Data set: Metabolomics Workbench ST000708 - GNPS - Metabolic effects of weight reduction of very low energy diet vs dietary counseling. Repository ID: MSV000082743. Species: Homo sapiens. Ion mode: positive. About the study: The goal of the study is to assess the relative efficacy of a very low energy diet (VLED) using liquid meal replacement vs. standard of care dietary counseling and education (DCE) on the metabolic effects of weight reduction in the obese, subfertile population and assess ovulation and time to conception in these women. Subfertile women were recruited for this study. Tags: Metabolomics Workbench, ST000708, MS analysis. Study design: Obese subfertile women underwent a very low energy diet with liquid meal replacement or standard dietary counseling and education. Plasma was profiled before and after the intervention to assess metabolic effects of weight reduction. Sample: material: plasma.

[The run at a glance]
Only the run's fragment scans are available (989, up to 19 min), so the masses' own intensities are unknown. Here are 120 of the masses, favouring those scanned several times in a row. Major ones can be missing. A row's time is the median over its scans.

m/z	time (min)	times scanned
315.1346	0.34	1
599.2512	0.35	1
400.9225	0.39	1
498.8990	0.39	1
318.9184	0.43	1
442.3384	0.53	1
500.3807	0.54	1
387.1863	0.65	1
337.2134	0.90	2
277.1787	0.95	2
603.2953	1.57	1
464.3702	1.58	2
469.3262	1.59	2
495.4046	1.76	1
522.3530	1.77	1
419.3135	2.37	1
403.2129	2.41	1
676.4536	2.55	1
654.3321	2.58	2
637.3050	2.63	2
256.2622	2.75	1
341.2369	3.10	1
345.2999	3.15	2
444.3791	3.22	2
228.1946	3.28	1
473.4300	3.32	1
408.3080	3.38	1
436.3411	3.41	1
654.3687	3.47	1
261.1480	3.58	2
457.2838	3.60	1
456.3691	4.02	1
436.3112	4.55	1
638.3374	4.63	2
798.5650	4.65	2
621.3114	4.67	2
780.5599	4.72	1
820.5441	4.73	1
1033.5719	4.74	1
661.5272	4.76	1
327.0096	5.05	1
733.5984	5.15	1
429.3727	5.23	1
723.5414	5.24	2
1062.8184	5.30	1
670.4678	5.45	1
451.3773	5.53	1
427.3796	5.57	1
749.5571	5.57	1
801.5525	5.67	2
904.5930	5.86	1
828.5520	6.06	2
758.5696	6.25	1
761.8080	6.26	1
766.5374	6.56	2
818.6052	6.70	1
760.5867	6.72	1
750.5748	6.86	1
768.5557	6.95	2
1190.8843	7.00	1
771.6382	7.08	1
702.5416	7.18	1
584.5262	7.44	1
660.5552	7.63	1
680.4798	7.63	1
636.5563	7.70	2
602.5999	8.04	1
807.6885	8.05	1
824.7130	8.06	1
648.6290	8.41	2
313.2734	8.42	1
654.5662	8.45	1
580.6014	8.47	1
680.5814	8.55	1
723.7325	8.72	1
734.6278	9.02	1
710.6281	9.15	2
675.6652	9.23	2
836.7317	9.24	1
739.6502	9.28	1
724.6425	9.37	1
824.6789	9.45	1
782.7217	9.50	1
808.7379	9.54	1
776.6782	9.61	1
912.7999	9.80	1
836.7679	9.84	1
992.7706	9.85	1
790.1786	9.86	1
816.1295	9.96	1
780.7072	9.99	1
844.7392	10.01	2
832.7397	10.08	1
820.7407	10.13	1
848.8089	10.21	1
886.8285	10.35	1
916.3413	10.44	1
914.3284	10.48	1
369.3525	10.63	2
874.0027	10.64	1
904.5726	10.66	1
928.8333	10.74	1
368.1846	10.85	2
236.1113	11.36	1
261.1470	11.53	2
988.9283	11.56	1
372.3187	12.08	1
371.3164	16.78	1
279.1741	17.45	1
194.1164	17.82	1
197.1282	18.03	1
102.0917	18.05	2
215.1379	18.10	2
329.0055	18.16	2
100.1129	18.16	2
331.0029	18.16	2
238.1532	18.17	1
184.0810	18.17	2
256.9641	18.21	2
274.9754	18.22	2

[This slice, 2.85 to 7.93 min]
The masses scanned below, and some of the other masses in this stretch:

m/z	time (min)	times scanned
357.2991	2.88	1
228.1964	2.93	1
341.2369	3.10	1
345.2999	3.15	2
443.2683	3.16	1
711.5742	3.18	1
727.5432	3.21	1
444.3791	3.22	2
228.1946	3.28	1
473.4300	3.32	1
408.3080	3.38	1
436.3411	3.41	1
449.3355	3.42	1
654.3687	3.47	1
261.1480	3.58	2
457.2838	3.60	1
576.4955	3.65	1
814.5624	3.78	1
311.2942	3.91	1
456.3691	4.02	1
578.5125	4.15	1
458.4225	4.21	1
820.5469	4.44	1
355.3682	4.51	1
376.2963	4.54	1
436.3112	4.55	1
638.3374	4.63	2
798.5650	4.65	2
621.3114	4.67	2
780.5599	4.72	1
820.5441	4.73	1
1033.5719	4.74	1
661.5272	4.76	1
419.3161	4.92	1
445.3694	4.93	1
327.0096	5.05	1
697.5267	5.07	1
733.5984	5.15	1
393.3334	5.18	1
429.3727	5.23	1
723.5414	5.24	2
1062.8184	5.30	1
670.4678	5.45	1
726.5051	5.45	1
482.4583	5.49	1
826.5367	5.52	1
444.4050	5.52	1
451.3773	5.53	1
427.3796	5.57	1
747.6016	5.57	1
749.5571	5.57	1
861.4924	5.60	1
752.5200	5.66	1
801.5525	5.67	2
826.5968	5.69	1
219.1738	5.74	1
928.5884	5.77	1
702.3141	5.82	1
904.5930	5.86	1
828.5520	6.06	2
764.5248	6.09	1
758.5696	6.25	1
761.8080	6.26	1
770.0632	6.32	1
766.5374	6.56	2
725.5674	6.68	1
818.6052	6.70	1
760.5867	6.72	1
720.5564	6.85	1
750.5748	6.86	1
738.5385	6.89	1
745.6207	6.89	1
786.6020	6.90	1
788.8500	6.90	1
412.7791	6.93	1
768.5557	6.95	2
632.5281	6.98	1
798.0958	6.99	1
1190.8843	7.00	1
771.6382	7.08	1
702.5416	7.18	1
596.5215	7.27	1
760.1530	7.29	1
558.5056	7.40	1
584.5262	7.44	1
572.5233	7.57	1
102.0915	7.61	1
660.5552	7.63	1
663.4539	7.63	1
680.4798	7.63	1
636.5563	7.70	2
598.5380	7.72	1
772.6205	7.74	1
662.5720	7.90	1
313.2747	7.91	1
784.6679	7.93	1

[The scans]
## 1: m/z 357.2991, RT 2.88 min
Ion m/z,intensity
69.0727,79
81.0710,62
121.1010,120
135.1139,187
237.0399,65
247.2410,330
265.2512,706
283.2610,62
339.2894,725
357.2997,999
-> [M+H]+ of MG 18:1, C21H40O4.
Peaks: 357.2997 C21H41O4+ (precursor); 339.2894 C21H39O3+ loss of H2O; 265.2512 C18H33O+ loss of C3H8O3; 247.2410 C18H31+; 121.1010 C9H13+; 81.0710 C6H9+

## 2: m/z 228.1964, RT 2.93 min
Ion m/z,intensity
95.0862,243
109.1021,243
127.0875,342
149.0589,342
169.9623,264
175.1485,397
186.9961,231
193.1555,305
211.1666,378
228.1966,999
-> Ion formula probably C13H26NO2+.

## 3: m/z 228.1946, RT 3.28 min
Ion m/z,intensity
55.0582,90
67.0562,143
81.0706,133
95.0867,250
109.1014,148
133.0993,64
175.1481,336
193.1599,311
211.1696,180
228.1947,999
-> The ion is C13H26NO2+.
Peaks: 228.1947 C13H26NO2+ (precursor); 211.1696 C13H23O2+ loss of NH3; 193.1599 C13H21O+ loss of H2O + NH3; 175.1481 C13H19+ loss of 2 H2O + NH3; 109.1014 C8H13+; 95.0867 C7H11+; 81.0706 C6H9+

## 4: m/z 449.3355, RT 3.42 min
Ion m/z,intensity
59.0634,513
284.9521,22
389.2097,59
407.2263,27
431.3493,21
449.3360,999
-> Ion formula probably C26H45N2O4+. Another ion of the same compound would help confirm this.

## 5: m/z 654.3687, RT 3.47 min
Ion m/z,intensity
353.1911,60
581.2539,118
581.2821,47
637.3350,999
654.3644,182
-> Formula candidates: C30H56NO14+ 0.11. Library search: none.

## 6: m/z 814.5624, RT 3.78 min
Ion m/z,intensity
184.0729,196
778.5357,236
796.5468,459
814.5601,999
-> Ion formula probably C44H81NO10P+. Likely class: Glycerophospholipids.
Peaks: 814.5601 C44H81NO10P+ (precursor); 796.5468 C44H79NO9P+ loss of H2O; 778.5357 C44H77NO8P+ loss of 2 H2O; 184.0729 C5H15NO4P+

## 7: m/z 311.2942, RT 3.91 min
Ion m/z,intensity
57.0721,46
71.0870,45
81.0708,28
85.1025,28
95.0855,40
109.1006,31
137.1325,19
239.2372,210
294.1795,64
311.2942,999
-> The ion is C20H39O2+.
Peaks: 311.2942 C20H39O2+ (precursor); 239.2372 C16H31O+ loss of C4H8O; 137.1325 C10H17+; 109.1006 C8H13+; 95.0855 C7H11+; 81.0708 C6H9+
Structure candidates for C20H40O3 [M+H-H2O]+, most likely first: 3-hydroxybutyl hexadecanoate, CCCCCCCCCCCCCCCC(=O)OCCC(C)O 0.07; 2-hydroxybutyl hexadecanoate, CCCCCCCCCCCCCCCC(=O)OCC(O)CC 0.05; not listed 0.88

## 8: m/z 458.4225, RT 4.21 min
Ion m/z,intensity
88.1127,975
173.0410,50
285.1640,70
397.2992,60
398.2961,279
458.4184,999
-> By mass alone: 88.1127 C5H14N+. Formula candidates: C27H56NO4+ 0.26. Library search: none.

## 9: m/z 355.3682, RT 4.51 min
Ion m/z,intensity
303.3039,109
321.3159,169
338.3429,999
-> The ion is C22H47N2O+.
Peaks: 338.3429 C22H44NO+ loss of NH3

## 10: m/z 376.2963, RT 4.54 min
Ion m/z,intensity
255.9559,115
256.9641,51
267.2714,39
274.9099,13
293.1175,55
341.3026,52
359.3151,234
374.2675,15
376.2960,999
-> Ion formula probably C22H43KNO+. Another ion of the same compound would help confirm this.

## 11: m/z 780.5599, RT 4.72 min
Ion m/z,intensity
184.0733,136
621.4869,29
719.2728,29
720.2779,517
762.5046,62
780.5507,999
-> Ion formula probably C44H79NO8P+.

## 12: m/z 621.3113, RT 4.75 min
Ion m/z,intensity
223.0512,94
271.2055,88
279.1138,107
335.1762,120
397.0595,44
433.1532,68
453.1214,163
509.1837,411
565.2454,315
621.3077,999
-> Ion C33H51O7P2+, likely [M+H]+ of C33H50O7P2; structure open.
Peaks: 621.3077 C33H51O7P2+ (precursor); 565.2454 C29H43O7P2+ loss of C4H8; 509.1837 C25H35O7P2+; 453.1214 C21H27O7P2+; 433.1532 C19H31O7P2+; 397.0595 C17H19O7P2+; 271.2055 C19H27O+; 223.0512 C11H12O3P+

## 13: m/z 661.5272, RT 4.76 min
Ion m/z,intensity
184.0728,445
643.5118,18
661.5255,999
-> sphingomyelin; SM 31:1;O2; C36H73N2O6P; [M+H]+.
Peaks: 661.5255 C36H74N2O6P+ (precursor); 184.0728 C5H15NO4P+

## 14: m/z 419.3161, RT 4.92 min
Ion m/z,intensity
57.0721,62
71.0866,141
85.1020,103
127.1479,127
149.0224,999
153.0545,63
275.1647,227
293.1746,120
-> Formula C26H42O4, ion [M+H]+. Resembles Bis(3,5,5-trimethylhexyl) phthalate (CC(CCOC(=O)c1ccccc1C(=O)OCCC(C)CC(C)(C)C)CC(C)(C)C) but not peak for peak; possibly an isomer.
Peaks: 293.1746 C17H25O4+; 275.1647 C17H23O3+; 149.0224 C8H5O3+; 127.1479 C9H19+; 85.1020 C6H13+; 71.0866 C5H11+

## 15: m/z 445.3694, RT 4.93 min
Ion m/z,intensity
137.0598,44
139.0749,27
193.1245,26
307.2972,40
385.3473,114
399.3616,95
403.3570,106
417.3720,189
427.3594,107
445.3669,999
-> Formula only (level 4): ion C29H49O3+; adduct uncertain.
Peaks: 445.3669 C29H49O3+ (precursor); 427.3594 C29H47O2+ loss of H2O; 417.3720 C28H49O2+ loss of CO; 403.3570 C27H47O2+ loss of C2H2O; 399.3616 C28H47O+ loss of CH2O2; 385.3473 C27H45O+ loss of C2H4O2; 139.0749 C8H11O2+; 137.0598 C8H9O2+

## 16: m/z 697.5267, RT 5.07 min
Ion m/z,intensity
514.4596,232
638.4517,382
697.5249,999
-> [M+Na]+ of SM 32:1;O2, C37H75N2O6P.
Peaks: 697.5249 C37H75N2NaO6P+ (precursor); 638.4517 C34H66NNaO6P+ loss of C3H9N

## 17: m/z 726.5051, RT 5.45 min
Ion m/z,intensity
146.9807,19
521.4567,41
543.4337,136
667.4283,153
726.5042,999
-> [M+Na]+ of PC 30:1, C38H74NO8P.
Peaks: 726.5042 C38H74NNaO8P+ (precursor); 667.4283 C35H65NaO8P+ loss of C3H9N; 146.9807 C2H5NaO4P+

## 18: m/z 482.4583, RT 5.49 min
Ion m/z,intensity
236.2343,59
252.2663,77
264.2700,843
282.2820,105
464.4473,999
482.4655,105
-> Fragments are those of a ceramide. Mass fits Cer 18:1;O2/12:0, C30H59NO3, as [M+H]+. Double-bond positions are not determined.
Peaks: 464.4473 C30H58NO2+ loss of H2O; 264.2700 C18H34N+

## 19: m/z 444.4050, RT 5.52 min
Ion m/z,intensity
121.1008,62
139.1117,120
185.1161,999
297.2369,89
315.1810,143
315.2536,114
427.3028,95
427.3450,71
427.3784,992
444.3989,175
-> Ion C26H54NO4+, likely [M+NH4]+ of C26H50O4; structure open.
Peaks: 427.3784 C26H51O4+ loss of NH3; 315.2536 C18H35O4+; 185.1161 C10H17O3+; 139.1117 C9H15O+; 121.1008 C9H13+

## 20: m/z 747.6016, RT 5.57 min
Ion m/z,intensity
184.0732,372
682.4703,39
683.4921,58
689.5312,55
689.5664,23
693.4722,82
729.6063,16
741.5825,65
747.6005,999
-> Ion C41H84N2O7P+, likely [M+H]+ of C41H83N2O7P; structure open.
Peaks: 747.6005 C41H84N2O7P+ (precursor); 184.0732 C5H15NO4P+

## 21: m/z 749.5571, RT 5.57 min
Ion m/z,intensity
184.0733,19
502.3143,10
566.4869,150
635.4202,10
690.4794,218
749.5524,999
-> Ion C41H79N2NaO6P+, likely [M+Na]+ of C41H79N2O6P; structure open.
Peaks: 749.5524 C41H79N2NaO6P+ (precursor); 690.4794 C38H70NNaO6P+ loss of C3H9N; 635.4202 C33H61N2NaO6P+

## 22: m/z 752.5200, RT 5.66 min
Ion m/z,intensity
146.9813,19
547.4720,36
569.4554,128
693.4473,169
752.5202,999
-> Ion C40H76NNaO8P+, likely [M+Na]+ of C40H76NO8P; structure open.
Peaks: 752.5202 C40H76NNaO8P+ (precursor); 693.4473 C37H67NaO8P+ loss of C3H9N; 146.9813 C2H5NaO4P+

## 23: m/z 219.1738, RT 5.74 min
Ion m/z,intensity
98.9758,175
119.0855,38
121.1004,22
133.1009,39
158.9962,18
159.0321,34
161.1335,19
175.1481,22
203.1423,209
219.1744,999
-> The ion is C15H23O+.
Peaks: 219.1744 C15H23O+ (precursor); 203.1423 C14H19O+ loss of CH4; 175.1481 C13H19+ loss of C2H4O; 161.1335 C12H17+ loss of C3H6O; 133.1009 C10H13+ loss of C5H10O; 121.1004 C9H13+ loss of C6H10O; 119.0855 C9H11+

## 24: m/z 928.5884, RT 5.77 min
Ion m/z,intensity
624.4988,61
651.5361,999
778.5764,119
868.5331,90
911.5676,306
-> Level 3: PI 40:6 | C49H83O13P | [M+NH4]+. Sum composition; the individual chains are not resolved.
Peaks: 911.5676 C49H84O13P+ loss of NH3; 868.5331 C46H79NO12P+ loss of C3H8O; 778.5764 C45H81NO7P+

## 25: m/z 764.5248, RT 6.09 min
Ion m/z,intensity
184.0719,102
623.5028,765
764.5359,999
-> The ion is C43H75NO8P+.
Peaks: 623.5028 C41H67O4+

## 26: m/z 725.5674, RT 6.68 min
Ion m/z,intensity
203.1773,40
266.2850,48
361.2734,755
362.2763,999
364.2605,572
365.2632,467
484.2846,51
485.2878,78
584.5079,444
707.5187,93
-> Formula candidates: C41H77N2O8+ 0.24. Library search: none.

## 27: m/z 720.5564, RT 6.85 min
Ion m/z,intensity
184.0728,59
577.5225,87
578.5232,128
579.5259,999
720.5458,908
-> Formula candidates: C39H79NO8P+ 0.44. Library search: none.

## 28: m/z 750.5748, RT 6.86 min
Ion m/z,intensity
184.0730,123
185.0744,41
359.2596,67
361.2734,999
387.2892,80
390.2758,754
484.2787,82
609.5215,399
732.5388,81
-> Ion formula probably C42H82NNaO6P+. Another ion of the same compound would help confirm this.
Peaks: 484.2787 C23H44NNaO6P+; 359.2596 C23H35O3+

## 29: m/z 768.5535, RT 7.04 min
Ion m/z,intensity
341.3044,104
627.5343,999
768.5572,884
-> The ion is C43H79NO8P+.
Peaks: 768.5572 C43H79NO8P+ (precursor); 627.5343 C41H71O4+; 341.3044 C21H41O3+

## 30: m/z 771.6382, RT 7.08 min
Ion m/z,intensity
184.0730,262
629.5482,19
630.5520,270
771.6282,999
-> sphingomyelin; SM 39:2;O2; C44H87N2O6P; [M+H]+. Only the total of carbons and double bonds is known.
Peaks: 184.0730 C5H15NO4P+

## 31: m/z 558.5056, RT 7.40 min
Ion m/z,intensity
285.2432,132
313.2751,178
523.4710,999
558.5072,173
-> Ion formula probably C33H68NO5+.
Peaks: 558.5072 C33H68NO5+ (precursor); 523.4710 C33H63O4+ loss of H2O + NH3; 313.2751 C19H37O3+; 285.2432 C17H33O3+

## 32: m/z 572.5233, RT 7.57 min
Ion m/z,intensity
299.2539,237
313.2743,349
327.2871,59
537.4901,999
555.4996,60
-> Ion formula probably C34H70NO5+.
Peaks: 555.4996 C34H67O5+ loss of NH3; 537.4901 C34H65O4+ loss of H2O + NH3; 327.2871 C20H39O3+; 313.2743 C19H37O3+

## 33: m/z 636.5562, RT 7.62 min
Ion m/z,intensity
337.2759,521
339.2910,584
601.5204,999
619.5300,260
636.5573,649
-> The ion is C39H74NO5+.
Peaks: 636.5573 C39H74NO5+ (precursor); 619.5300 C39H71O5+ loss of NH3; 601.5204 C39H69O4+ loss of H2O + NH3; 339.2910 C21H39O3+

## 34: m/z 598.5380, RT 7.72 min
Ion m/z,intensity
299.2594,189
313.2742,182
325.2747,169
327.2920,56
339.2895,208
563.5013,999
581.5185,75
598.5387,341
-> diacylglycerol; DG 33:1; C36H68O5; [M+NH4]+.
Peaks: 598.5387 C36H72NO5+ (precursor); 563.5013 C36H67O4+ loss of H2O + NH3; 339.2895 C21H39O3+; 325.2747 C20H37O3+; 313.2742 C19H37O3+; 299.2594 C18H35O3+

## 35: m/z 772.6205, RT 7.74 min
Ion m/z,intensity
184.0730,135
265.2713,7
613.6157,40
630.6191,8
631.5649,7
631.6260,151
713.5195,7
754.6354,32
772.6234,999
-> [M+H]+ of PC O-36:2, C44H86NO7P (rule-based lipid annotation).
Peaks: 772.6234 C44H87NO7P+ (precursor); 631.5649 C41H75O4+; 630.6191 C42H80NO2+; 184.0730 C5H15NO4P+

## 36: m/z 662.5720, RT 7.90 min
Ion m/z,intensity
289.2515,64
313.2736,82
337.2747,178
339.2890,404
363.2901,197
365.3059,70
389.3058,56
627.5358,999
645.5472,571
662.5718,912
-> Level 3: DG 38:4 | C41H72O5 | [M+NH4]+.
Peaks: 662.5718 C41H76NO5+ (precursor); 645.5472 C41H73O5+ loss of NH3; 627.5358 C41H71O4+ loss of H2O + NH3; 389.3058 C25H41O3+; 365.3059 C23H41O3+; 363.2901 C23H39O3+; 339.2890 C21H39O3+; 337.2747 C21H37O3+; 313.2736 C19H37O3+; 289.2515 C20H33O+

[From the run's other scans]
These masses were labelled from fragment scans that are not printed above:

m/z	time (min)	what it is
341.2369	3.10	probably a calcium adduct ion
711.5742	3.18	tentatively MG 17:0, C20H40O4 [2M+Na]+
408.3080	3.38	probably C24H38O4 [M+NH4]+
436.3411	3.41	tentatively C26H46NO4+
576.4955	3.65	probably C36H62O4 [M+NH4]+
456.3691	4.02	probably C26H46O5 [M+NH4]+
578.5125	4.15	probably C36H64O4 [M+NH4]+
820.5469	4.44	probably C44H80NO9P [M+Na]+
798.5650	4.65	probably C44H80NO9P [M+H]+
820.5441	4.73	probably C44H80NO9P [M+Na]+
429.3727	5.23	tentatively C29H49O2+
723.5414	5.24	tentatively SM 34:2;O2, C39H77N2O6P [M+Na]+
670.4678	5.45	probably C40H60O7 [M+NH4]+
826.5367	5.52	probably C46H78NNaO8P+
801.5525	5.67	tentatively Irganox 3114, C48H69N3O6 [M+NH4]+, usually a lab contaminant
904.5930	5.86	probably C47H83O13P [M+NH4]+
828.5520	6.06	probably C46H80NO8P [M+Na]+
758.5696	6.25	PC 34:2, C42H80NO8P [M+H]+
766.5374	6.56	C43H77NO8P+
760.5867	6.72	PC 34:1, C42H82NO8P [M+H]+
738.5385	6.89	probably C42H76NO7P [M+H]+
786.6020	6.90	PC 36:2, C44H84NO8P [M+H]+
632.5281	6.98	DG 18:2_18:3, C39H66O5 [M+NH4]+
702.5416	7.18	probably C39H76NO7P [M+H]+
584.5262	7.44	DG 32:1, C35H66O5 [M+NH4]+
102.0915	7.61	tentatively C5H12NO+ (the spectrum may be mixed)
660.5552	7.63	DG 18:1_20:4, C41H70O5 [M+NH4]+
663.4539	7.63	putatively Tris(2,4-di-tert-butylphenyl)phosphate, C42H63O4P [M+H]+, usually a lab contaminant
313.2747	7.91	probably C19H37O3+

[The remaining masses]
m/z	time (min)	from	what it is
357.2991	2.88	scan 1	MG 18:1, C21H40O4 [M+H]+
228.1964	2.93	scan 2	tentatively C13H26NO2+
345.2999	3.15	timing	probably [M+H]+ of the molecule that gives 711.5742 (tentatively MG 17:0)
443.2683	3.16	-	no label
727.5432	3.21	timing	probably [2M+K]+ of the molecule that gives 711.5742 (tentatively MG 17:0)
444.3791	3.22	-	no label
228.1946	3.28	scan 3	C13H26NO2+
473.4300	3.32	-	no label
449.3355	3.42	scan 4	tentatively C26H45N2O4+
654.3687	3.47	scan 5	no label
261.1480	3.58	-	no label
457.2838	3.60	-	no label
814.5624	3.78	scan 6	tentatively C44H81NO10P+
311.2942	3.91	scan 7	C20H39O2+
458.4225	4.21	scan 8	no label
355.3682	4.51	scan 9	C22H47N2O+
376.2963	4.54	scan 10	tentatively C22H43KNO+
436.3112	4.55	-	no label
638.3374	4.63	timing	probably [M+NH4]+ of the molecule that gives 621.3114 (C33H50O7P2)
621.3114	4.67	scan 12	probably C33H50O7P2 [M+H]+
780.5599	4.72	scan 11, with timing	probably [M+H-H2O]+ of the molecule that gives 798.5650 (C44H80NO9P)
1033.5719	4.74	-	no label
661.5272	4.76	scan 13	SM 31:1;O2, C36H73N2O6P [M+H]+
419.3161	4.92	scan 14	tentatively Bis(3,5,5-trimethylhexyl) phthalate or an isomer, C26H42O4 [M+H]+, usually a lab contaminant
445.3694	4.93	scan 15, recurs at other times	C29H49O3+ (perhaps background, or a peak's tail)
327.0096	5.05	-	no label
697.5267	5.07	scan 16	SM 32:1;O2, C37H75N2O6P [M+Na]+
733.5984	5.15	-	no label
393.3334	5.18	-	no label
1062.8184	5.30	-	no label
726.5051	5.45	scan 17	PC 30:1, C38H74NO8P [M+Na]+
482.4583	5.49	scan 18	Cer 18:1;O2/12:0, C30H59NO3 [M+H]+
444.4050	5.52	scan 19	probably C26H50O4 [M+NH4]+
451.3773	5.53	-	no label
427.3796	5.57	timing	probably [M+H]+ of the molecule that gives 444.4050 (C26H50O4)
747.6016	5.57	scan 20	probably C41H83N2O7P [M+H]+
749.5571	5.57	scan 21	probably C41H79N2O6P [M+Na]+
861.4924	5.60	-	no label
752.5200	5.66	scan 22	probably C40H76NO8P [M+Na]+
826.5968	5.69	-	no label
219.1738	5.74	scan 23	C15H23O+
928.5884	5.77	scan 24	PI 40:6, C49H83O13P [M+NH4]+
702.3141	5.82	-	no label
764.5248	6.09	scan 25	C43H75NO8P+
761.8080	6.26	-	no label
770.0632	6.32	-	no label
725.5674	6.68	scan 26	no label
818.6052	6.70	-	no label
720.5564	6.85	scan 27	no label
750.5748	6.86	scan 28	tentatively C42H82NNaO6P+
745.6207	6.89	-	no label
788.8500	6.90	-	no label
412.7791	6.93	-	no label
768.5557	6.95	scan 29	C43H79NO8P+
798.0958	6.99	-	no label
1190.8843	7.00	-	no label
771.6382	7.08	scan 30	SM 39:2;O2, C44H87N2O6P [M+H]+
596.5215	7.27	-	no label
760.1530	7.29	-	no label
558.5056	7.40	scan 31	tentatively C33H68NO5+
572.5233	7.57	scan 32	tentatively C34H70NO5+
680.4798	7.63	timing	probably [M+NH4]+ of the molecule that gives 663.4539 (putatively Tris(2,4-di-tert-butylphenyl)phosphate), usually a lab contaminant
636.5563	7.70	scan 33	C39H74NO5+
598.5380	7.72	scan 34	DG 33:1, C36H68O5 [M+NH4]+
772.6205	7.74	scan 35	PC O-36:2, C44H86NO7P [M+H]+
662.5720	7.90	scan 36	DG 38:4, C41H72O5 [M+NH4]+
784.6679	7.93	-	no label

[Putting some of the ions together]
- At 3.18 min, 3 masses probably come from one molecule, tentatively MG 17:0 (C20H40O4): 711.5742 [2M+Na]+, 345.2999 [M+H]+ and 727.5432 [2M+K]+.
- At 4.65 min, 2 masses probably come from one molecule, C44H80NO9P: 798.5650 [M+H]+ and 780.5599 [M+H-H2O]+.
- At 4.67 min, 2 masses probably come from one molecule, C33H50O7P2: 621.3114 [M+H]+ and 638.3374 [M+NH4]+.
- At 5.52 min, 2 masses probably come from one molecule, C26H50O4: 444.4050 [M+NH4]+ and 427.3796 [M+H]+.
- At 7.63 min, 2 masses probably come from one molecule, putatively Tris(2,4-di-tert-butylphenyl)phosphate (C42H63O4P), usually a lab contaminant: 663.4539 [M+H]+ and 680.4798 [M+NH4]+.